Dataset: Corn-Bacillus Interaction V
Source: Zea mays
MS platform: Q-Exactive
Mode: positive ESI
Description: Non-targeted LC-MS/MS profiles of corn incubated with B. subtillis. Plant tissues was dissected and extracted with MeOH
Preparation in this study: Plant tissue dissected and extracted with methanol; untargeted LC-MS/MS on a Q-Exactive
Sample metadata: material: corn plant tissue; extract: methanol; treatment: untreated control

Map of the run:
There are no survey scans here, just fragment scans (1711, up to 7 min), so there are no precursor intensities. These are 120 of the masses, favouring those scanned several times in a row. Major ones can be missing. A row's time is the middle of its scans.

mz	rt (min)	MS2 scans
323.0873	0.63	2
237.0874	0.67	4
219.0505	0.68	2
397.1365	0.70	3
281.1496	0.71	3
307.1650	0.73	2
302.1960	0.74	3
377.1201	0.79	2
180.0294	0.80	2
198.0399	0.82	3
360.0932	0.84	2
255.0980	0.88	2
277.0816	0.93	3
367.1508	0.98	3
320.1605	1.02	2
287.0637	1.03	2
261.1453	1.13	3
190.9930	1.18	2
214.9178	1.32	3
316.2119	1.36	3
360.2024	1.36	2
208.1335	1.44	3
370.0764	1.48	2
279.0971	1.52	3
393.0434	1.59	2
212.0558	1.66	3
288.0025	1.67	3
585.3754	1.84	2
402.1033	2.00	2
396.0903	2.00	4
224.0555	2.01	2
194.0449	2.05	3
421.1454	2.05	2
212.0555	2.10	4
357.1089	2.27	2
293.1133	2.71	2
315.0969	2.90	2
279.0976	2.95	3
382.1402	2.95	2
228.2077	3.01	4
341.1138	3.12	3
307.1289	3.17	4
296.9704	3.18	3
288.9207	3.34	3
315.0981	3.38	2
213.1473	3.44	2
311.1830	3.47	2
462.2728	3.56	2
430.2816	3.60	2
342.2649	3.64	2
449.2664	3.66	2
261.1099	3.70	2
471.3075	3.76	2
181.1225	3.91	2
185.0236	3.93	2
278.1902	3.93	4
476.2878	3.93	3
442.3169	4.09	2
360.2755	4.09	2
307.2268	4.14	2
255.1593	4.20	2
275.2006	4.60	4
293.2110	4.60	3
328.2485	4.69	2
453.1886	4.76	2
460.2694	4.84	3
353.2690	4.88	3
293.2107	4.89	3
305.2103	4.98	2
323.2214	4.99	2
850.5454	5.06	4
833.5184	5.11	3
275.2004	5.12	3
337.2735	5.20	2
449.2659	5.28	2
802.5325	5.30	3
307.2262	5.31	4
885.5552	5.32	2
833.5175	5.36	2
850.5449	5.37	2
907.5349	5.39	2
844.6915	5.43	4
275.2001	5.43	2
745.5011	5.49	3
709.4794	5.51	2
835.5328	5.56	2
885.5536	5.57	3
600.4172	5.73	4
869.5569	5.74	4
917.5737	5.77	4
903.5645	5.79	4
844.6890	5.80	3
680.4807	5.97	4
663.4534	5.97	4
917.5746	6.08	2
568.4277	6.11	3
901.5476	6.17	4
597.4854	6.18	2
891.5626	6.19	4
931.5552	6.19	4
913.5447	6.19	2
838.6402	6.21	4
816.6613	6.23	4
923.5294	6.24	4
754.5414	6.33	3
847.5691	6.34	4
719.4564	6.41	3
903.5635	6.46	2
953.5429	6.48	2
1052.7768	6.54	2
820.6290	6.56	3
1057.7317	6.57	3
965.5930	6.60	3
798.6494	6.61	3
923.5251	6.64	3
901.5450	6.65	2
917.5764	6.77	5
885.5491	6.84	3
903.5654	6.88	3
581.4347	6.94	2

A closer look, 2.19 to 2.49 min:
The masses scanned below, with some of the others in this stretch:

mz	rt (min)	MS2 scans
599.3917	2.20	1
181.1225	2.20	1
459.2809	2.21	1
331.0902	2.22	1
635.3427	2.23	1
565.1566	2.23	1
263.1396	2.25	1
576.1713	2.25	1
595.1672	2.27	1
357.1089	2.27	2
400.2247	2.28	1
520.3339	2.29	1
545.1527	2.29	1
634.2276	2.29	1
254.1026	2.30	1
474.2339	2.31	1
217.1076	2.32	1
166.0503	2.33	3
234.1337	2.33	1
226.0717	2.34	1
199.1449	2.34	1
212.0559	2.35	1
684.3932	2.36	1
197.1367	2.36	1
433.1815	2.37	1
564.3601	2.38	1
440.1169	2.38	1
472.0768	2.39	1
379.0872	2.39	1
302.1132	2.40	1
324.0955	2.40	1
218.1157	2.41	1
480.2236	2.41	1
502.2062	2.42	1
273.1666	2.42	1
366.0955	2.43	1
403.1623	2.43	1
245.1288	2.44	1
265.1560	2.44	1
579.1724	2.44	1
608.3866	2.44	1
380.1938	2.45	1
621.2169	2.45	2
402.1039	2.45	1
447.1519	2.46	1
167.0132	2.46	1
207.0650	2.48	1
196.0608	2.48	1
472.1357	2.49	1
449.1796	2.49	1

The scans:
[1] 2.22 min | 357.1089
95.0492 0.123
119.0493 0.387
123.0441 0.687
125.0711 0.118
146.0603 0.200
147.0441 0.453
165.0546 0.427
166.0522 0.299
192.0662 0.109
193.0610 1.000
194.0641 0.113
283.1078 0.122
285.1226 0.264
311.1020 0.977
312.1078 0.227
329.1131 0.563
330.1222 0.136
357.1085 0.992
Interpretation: Likely formula C18H16N2O6 ([M+H]+, ion C18H17N2O6+). Confidence 0.80.
Peaks:
  95.0492 C6H7O+
  119.0493 C8H7O+
  123.0441 C7H7O2+
  125.0711 C6H9N2O+
  146.0603 C9H8NO+
  147.0441 C9H7O2+
  165.0546 C9H9O3+ loss of C9H8N2O3
  166.0522 C11H6N2+•
  192.0662 C10H10NO3+ loss of C8H7NO3
  193.0610 C9H9N2O3+ loss of C9H8O3
  283.1078 C16H15N2O3+ loss of C2H2O3
  285.1226 C16H17N2O3+ loss of C2O3
  311.1020 C17H15N2O4+ loss of CH2O2
  329.1131 C17H17N2O5+ loss of CO
  357.1085 C18H17N2O6+ (precursor)

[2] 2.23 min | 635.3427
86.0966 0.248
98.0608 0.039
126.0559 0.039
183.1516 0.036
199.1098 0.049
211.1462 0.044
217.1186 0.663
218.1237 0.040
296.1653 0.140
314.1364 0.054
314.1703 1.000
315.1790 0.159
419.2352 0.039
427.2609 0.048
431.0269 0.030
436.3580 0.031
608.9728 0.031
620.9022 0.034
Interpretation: Likely formula C30H46N6O9 ([M+H]+, ion C30H47N6O9+). Confidence 0.92. Class: Polypeptides.
Structure candidates for C30H46N6O9 [M+H]+, most likely first:
  CC(C)CC(NC(=O)C1CCCN1C(=O)C1CCC(=O)N1)C(=O)N1CCCC1C(=O)N1CCCC1C(=O)NC(C(=O)O)C(C)O (in silico): 0.13
  CCC(C)C(NC(=O)C1CCCN1C(=O)C1CCC(=O)N1)C(=O)N1CCCC1C(=O)N1CCCC1C(=O)NC(C(=O)O)C(C)O (in silico): 0.03
  not listed: 0.84
Peaks:
  86.0966 C5H12N+
  296.1653 C19H22NO2+
  314.1703 C14H24N3O5+
  427.2609 C25H35N2O4+

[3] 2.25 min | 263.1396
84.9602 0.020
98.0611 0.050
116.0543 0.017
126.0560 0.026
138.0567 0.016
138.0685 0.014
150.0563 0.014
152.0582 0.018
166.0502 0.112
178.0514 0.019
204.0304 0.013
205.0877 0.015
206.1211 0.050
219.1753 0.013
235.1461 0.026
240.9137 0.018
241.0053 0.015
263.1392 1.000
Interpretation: Likely formula C14H18N2O3 ([M+H]+, ion C14H19N2O3+). Confidence 0.76.
Structure candidates for C14H18N2O3 [M+H]+, most likely first:
  Methohexital, C=CCC1(C(C)C#CCC)C(=O)NC(=O)N(C)C1=O: 0.13
  not listed: 0.87
Peaks:
  98.0611 C5H8NO+ loss of C9H11NO2
  126.0560 C6H8NO2+ loss of C8H11NO
  138.0685 C8H10O2+•
  150.0563 C8H8NO2+ loss of C6H11NO
  152.0582 C7H8N2O2+•
  166.0502 C8H8NO3+ loss of C6H11N
  263.1392 C14H19N2O3+ (precursor)

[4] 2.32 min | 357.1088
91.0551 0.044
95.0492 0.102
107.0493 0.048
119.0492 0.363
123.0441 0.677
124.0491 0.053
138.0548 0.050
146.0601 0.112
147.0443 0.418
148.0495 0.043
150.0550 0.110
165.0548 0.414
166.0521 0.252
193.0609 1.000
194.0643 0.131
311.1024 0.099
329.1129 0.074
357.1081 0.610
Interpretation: Likely formula C18H16N2O6 ([M+H]+, ion C18H17N2O6+). Confidence 0.72. Class: Carboxylic acids and derivatives.
Peaks:
  91.0551 C7H7+
  95.0492 C6H7O+
  107.0493 C7H7O+
  119.0492 C8H7O+
  123.0441 C7H7O2+
  138.0548 C7H8NO2+
  146.0601 C9H8NO+
  147.0443 C9H7O2+
  150.0550 C8H8NO2+
  165.0548 C9H9O3+ loss of C9H8N2O3
  166.0521 C11H6N2+•
  193.0609 C9H9N2O3+ loss of C9H8O3
  311.1024 C17H15N2O4+ loss of CH2O2
  329.1129 C17H17N2O5+ loss of CO
  357.1081 C18H17N2O6+ (precursor)

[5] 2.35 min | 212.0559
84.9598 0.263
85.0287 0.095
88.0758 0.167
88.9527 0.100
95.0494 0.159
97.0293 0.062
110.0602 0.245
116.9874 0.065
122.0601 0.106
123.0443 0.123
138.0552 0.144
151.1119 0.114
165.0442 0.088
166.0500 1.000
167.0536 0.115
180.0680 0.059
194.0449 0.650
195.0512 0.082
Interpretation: Likely formula C9H9NO5 ([M+H]+, ion C9H10NO5+). Confidence 0.95.
Structure candidates for C9H9NO5 [M+H]+, most likely first:
  DIMBOA, COc1ccc2c(c1)OC(O)C(=O)N2O: 0.32
  not listed: 0.68
Peaks:
  85.0287 C4H5O2+ loss of C5H5NO3
  95.0494 C6H7O+ loss of C3H3NO4
  97.0293 C5H5O2+ loss of C4H5NO3
  110.0602 C6H8NO+ loss of C3H2O4
  122.0601 C7H8NO+ loss of C2H2O4
  123.0443 C7H7O2+ loss of C2H3NO3
  138.0552 C7H8NO2+ loss of C2H2O3
  166.0500 C8H8NO3+ loss of CH2O2
  194.0449 C9H8NO4+ loss of H2O

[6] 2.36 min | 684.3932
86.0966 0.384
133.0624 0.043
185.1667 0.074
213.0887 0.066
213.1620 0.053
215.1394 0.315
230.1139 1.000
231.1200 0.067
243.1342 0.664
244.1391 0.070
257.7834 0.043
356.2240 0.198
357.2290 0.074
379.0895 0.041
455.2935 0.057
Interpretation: Likely formula C31H53N7O10 ([M+H]+, ion C31H54N7O10+). Confidence 0.95. Class: Carboxylic acids and derivatives.
Peaks:
  86.0966 C5H12N+
  215.1394 C10H19N2O3+

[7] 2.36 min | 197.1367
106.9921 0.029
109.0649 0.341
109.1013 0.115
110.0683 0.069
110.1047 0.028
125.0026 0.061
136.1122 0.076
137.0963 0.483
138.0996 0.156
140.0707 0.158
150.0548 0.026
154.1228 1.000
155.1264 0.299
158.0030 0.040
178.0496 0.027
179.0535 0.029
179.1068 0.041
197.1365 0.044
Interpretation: The ion is C11H18NO2+. What was isolated is the M+1 isotope of that ion. Confidence 0.98.

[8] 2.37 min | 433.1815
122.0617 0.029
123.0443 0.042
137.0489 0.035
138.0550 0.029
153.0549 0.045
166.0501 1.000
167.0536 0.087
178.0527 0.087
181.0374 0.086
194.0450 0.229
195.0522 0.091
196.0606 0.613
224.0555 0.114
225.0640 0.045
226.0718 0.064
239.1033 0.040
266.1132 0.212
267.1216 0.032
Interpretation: Likely formula C18H25NO10 ([M+NH4]+, ion C18H29N2O10+). Confidence 0.80.
Peaks:
  123.0443 C7H7O2+
  153.0549 C8H9O3+
  166.0501 C8H8NO3+
  194.0450 C9H8NO4+
  196.0606 C9H10NO4+
  224.0555 C10H10NO5+
  226.0718 C10H12NO5+
  239.1033 C11H15N2O4+ loss of C7H14O6
  266.1132 C14H18O5+•

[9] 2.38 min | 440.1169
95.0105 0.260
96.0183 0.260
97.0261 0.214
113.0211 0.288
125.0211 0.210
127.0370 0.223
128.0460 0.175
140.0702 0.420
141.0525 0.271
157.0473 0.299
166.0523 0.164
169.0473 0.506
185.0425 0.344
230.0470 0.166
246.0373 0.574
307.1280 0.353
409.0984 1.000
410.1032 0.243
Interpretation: Likely formula C17H23NO11 ([M+Na]+, ion C17H23NNaO11+). Confidence 0.75.
Structure candidates for C17H23NO11 [M+Na]+, most likely first:
  HDM2BOA-glucoside, COc1ccc2c(c1OC)OC(OC1OC(CO)C(O)C(O)C1O)C(=O)N2OC: 0.44
  not listed: 0.56
Peaks:
  95.0105 C3H4NaO2+
  97.0261 C3H6NaO2+
  113.0211 C3H6NaO3+
  125.0211 C4H6NaO3+
  127.0370 C4H8NaO3+
  128.0460 C7H7NNa+
  140.0702 C7H10NO2+
  141.0525 C5H10NaO3+
  157.0473 C5H10NaO4+
  169.0473 C6H10NaO4+
  185.0425 C6H10NaO5+
  246.0373 C10H9NNaO5+ loss of C7H14O6
  409.0984 C16H20NNaO10+•

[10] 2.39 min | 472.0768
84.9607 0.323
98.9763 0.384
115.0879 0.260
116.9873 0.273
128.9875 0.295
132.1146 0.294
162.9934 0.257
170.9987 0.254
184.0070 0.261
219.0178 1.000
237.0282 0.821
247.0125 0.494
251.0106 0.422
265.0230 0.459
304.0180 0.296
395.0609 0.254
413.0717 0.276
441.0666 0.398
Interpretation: Likely metal adduct ion. Confidence 0.78.

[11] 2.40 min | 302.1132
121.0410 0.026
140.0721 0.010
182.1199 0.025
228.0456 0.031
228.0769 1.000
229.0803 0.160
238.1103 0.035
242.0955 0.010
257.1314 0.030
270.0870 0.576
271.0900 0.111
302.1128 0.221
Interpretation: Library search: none. Formula candidates: C15H16N3O4+ 0.69. If right, neutral C15H15N3O4, [M+H]+. Under C15H16N3O4+: fragment formulas: 270.0870 C14H12N3O3+, 228.0769 C12H10N3O2+. Mass differences fit CH4O to 270.0870.

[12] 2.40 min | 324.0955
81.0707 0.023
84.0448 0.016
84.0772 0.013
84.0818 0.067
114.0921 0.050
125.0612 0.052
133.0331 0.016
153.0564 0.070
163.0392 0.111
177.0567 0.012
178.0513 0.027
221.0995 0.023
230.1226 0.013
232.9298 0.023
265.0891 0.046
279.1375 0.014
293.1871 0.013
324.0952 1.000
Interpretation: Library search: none. Formula: undetermined. Fragments with one fitting formula: 114.0921 C6H12NO+, 84.0818 C5H10N+, 84.0448 C4H6NO+, 81.0707 C6H9+. Often a marker: 84.0818 (lysine or pipecolate immonium); isomers are possible.

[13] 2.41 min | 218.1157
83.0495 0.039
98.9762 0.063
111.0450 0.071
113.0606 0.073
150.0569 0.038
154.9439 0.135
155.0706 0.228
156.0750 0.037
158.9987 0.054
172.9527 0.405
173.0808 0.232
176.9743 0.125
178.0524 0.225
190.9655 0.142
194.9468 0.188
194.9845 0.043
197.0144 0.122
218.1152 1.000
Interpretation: Ion formula probably C11H17NNaO2+. This scan alone may not settle the call.

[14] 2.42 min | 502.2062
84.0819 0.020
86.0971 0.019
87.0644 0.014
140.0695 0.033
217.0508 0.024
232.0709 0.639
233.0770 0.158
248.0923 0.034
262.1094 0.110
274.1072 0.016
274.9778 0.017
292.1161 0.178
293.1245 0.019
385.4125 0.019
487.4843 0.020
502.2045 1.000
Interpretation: Likely formula C24H33NO9 ([M+Na]+, ion C24H33NNaO9+). Confidence 0.78.
Structure candidates for C24H33NO9 [M+Na]+, most likely first:
  COc1cc(C(NCCO)C(CO)Oc2c(OC)cc(C=CCO)cc2OC)cc(OC)c1O (in silico): 0.20
  not listed: 0.80
Peaks:
  140.0695 C7H10NO2+
  232.0709 C11H13NaO4+•
  248.0923 C13H14NO4+
  262.1094 C14H16NO4+
  502.2045 C24H33NNaO9+ (precursor)

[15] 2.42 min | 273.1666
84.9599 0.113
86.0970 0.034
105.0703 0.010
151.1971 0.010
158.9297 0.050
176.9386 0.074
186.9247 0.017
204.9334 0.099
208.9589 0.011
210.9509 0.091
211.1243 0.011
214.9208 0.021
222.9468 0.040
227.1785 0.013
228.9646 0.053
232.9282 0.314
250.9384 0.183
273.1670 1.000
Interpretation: Likely inorganic or metal-containing ion. Confidence 0.80.

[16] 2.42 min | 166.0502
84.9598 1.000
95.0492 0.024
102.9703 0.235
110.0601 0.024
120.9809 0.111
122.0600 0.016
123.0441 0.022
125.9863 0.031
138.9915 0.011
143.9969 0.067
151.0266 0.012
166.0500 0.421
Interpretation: Ion formula probably C8H8NO3+. Possibly formed in the source. Much of the strong signal is not assigned to this ion.

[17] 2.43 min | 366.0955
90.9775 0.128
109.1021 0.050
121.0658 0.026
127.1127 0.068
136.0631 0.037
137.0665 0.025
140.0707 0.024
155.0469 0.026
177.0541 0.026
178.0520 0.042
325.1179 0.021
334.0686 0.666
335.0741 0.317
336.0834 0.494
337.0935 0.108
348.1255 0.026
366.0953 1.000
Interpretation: Likely formula C18H17NO6 ([M+Na]+, ion C18H17NNaO6+). Confidence 0.75.
Peaks:
  109.1021 C8H13+
  334.0686 C17H13NNaO5+ loss of CH4O
  336.0834 C17H15NNaO5+ loss of CH2O
  337.0935 C17H16NNaO5+•
  366.0953 C18H17NNaO6+ (precursor)

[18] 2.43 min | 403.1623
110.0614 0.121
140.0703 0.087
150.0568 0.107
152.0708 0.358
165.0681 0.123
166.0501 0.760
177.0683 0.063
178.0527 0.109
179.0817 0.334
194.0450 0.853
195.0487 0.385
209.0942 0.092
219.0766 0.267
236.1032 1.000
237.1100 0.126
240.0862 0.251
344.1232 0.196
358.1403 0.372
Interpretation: Ion formula probably C19H23N4O6+. Confidence 0.63.
Peaks:
  140.0703 C7H10NO2+
  152.0708 C8H10NO2+
  166.0501 C8H8NO3+
  179.0817 C9H11N2O2+
  194.0450 C9H8NO4+
  219.0766 C11H11N2O3+ loss of C8H12N2O3
  236.1032 C11H14N3O3+ loss of C8H9NO3
  237.1100 C8H17N2O6+ loss of C11H6N2
  240.0862 C11H14NO5+ loss of C8H9N3O
  344.1232 C17H18N3O5+ loss of C2H5NO
  358.1403 C18H20N3O5+ loss of CH3NO

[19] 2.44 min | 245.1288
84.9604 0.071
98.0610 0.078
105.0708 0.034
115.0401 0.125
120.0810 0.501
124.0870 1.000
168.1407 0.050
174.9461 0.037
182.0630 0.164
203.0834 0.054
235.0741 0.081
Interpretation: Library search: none. Formula: undetermined. Fragments with one fitting formula: 120.0810 C8H10N+, 98.0610 C5H8NO+. Often a marker: 120.0810 (phenylalanine immonium); isomers are possible.

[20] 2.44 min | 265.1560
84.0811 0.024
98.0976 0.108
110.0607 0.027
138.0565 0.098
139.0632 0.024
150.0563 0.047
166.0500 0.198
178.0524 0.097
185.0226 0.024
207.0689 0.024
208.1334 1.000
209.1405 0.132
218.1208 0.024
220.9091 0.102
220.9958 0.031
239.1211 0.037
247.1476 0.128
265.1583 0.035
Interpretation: Ion formula probably C14H21N2O3+. Confidence 0.58.
Peaks:
  98.0976 C6H12N+ loss of C8H9NO3
  166.0500 C8H8NO3+ loss of C6H13N
  208.1334 C12H18NO2+ loss of C2H3NO
  209.1405 C12H19NO2+•

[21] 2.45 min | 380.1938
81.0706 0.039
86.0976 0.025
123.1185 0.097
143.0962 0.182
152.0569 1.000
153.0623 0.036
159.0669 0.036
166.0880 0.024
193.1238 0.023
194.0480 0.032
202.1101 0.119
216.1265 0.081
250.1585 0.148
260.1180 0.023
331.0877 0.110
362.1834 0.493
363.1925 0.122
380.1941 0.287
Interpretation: Ion formula probably C17H26N5O5+. Confidence 0.79.
Peaks:
  152.0569 C5H6N5O+
  362.1834 C17H24N5O4+ loss of H2O
  363.1925 C17H25N5O4+•
  380.1941 C17H26N5O5+ (precursor)

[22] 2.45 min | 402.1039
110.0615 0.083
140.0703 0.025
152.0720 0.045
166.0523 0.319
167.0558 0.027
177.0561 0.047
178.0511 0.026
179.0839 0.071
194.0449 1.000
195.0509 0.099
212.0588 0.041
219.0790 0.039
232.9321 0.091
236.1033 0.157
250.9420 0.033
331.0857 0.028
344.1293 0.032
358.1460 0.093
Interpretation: Ion formula probably C16H20NO11+. Another ion of the same compound would help confirm this. Confidence 0.51.
Peaks:
  194.0449 C9H8NO4+
  236.1033 C13H16O4+•

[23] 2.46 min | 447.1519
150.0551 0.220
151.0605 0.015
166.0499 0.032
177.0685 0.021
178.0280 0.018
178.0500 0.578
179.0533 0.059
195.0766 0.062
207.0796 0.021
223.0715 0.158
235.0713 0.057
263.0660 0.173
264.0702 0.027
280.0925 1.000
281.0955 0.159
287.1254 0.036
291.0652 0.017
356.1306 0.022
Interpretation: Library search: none. Formula candidates: C20H23N4O8+ 0.22.

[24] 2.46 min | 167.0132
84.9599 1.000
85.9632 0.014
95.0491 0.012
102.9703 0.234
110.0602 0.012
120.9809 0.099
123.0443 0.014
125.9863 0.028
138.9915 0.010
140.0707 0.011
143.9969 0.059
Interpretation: Likely inorganic or metal-containing ion. Confidence 0.80.

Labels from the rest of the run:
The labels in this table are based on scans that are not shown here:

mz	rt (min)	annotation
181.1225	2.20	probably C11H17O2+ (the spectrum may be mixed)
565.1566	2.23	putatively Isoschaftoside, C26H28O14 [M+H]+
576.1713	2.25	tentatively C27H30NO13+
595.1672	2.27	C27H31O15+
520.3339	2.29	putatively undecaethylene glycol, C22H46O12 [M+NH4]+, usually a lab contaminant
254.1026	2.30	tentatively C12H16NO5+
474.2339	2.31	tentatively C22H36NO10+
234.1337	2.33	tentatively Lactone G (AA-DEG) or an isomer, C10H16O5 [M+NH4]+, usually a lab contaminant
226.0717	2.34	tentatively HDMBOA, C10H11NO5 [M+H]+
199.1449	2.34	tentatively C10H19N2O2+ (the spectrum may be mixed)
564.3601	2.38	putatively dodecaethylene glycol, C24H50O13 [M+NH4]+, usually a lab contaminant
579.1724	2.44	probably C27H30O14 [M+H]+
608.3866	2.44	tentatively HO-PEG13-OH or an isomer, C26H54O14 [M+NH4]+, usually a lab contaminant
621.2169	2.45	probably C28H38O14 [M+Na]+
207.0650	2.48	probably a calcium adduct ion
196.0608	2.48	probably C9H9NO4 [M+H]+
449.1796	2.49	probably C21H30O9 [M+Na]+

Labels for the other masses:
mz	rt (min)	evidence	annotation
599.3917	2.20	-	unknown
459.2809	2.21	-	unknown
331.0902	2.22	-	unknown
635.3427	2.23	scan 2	probably C30H46N6O9 [M+H]+
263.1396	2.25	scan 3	probably C14H18N2O3 [M+H]+
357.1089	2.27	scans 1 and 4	probably C18H16N2O6 [M+H]+
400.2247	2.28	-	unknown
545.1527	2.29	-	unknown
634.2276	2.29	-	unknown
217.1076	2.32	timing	probably [M+H]+ of the molecule that gives 234.1337 (tentatively Lactone G (AA-DEG) or an isomer), usually a lab contaminant
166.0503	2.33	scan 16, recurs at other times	tentatively C8H8NO3+ (the spectrum may be mixed) (perhaps background, or a peak's tail)
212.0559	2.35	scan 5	probably C9H9NO5 [M+H]+
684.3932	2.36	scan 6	probably C31H53N7O10 [M+H]+
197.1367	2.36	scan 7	perhaps an isotope peak of C11H18NO2+
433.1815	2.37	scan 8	probably C18H25NO10 [M+NH4]+
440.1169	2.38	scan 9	probably C17H23NO11 [M+Na]+
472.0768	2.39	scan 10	probably a metal adduct ion
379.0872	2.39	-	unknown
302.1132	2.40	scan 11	unknown
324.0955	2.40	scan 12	unknown
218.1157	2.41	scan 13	tentatively C11H17NNaO2+
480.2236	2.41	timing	probably [M+H]+ of the molecule that gives 502.2062 (C24H33NO9)
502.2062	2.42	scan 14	probably C24H33NO9 [M+Na]+
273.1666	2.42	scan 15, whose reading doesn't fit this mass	unknown
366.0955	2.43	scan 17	probably C18H17NO6 [M+Na]+
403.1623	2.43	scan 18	tentatively C19H23N4O6+
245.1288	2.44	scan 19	unknown
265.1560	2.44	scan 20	tentatively C14H21N2O3+
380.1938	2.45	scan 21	tentatively C17H26N5O5+
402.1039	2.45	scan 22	tentatively C16H20NO11+
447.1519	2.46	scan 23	unknown
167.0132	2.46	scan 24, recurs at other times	probably an inorganic or metal-containing ion (perhaps background, or a peak's tail)
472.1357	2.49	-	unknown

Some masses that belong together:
- At 2.33 min, 2 masses probably come from one molecule, tentatively Lactone G (AA-DEG) or an isomer (C10H16O5), usually a lab contaminant: 234.1337 [M+NH4]+ and 217.1076 [M+H]+.
- At 2.42 min, 2 masses probably come from one molecule, C24H33NO9: 502.2062 [M+Na]+ and 480.2236 [M+H]+.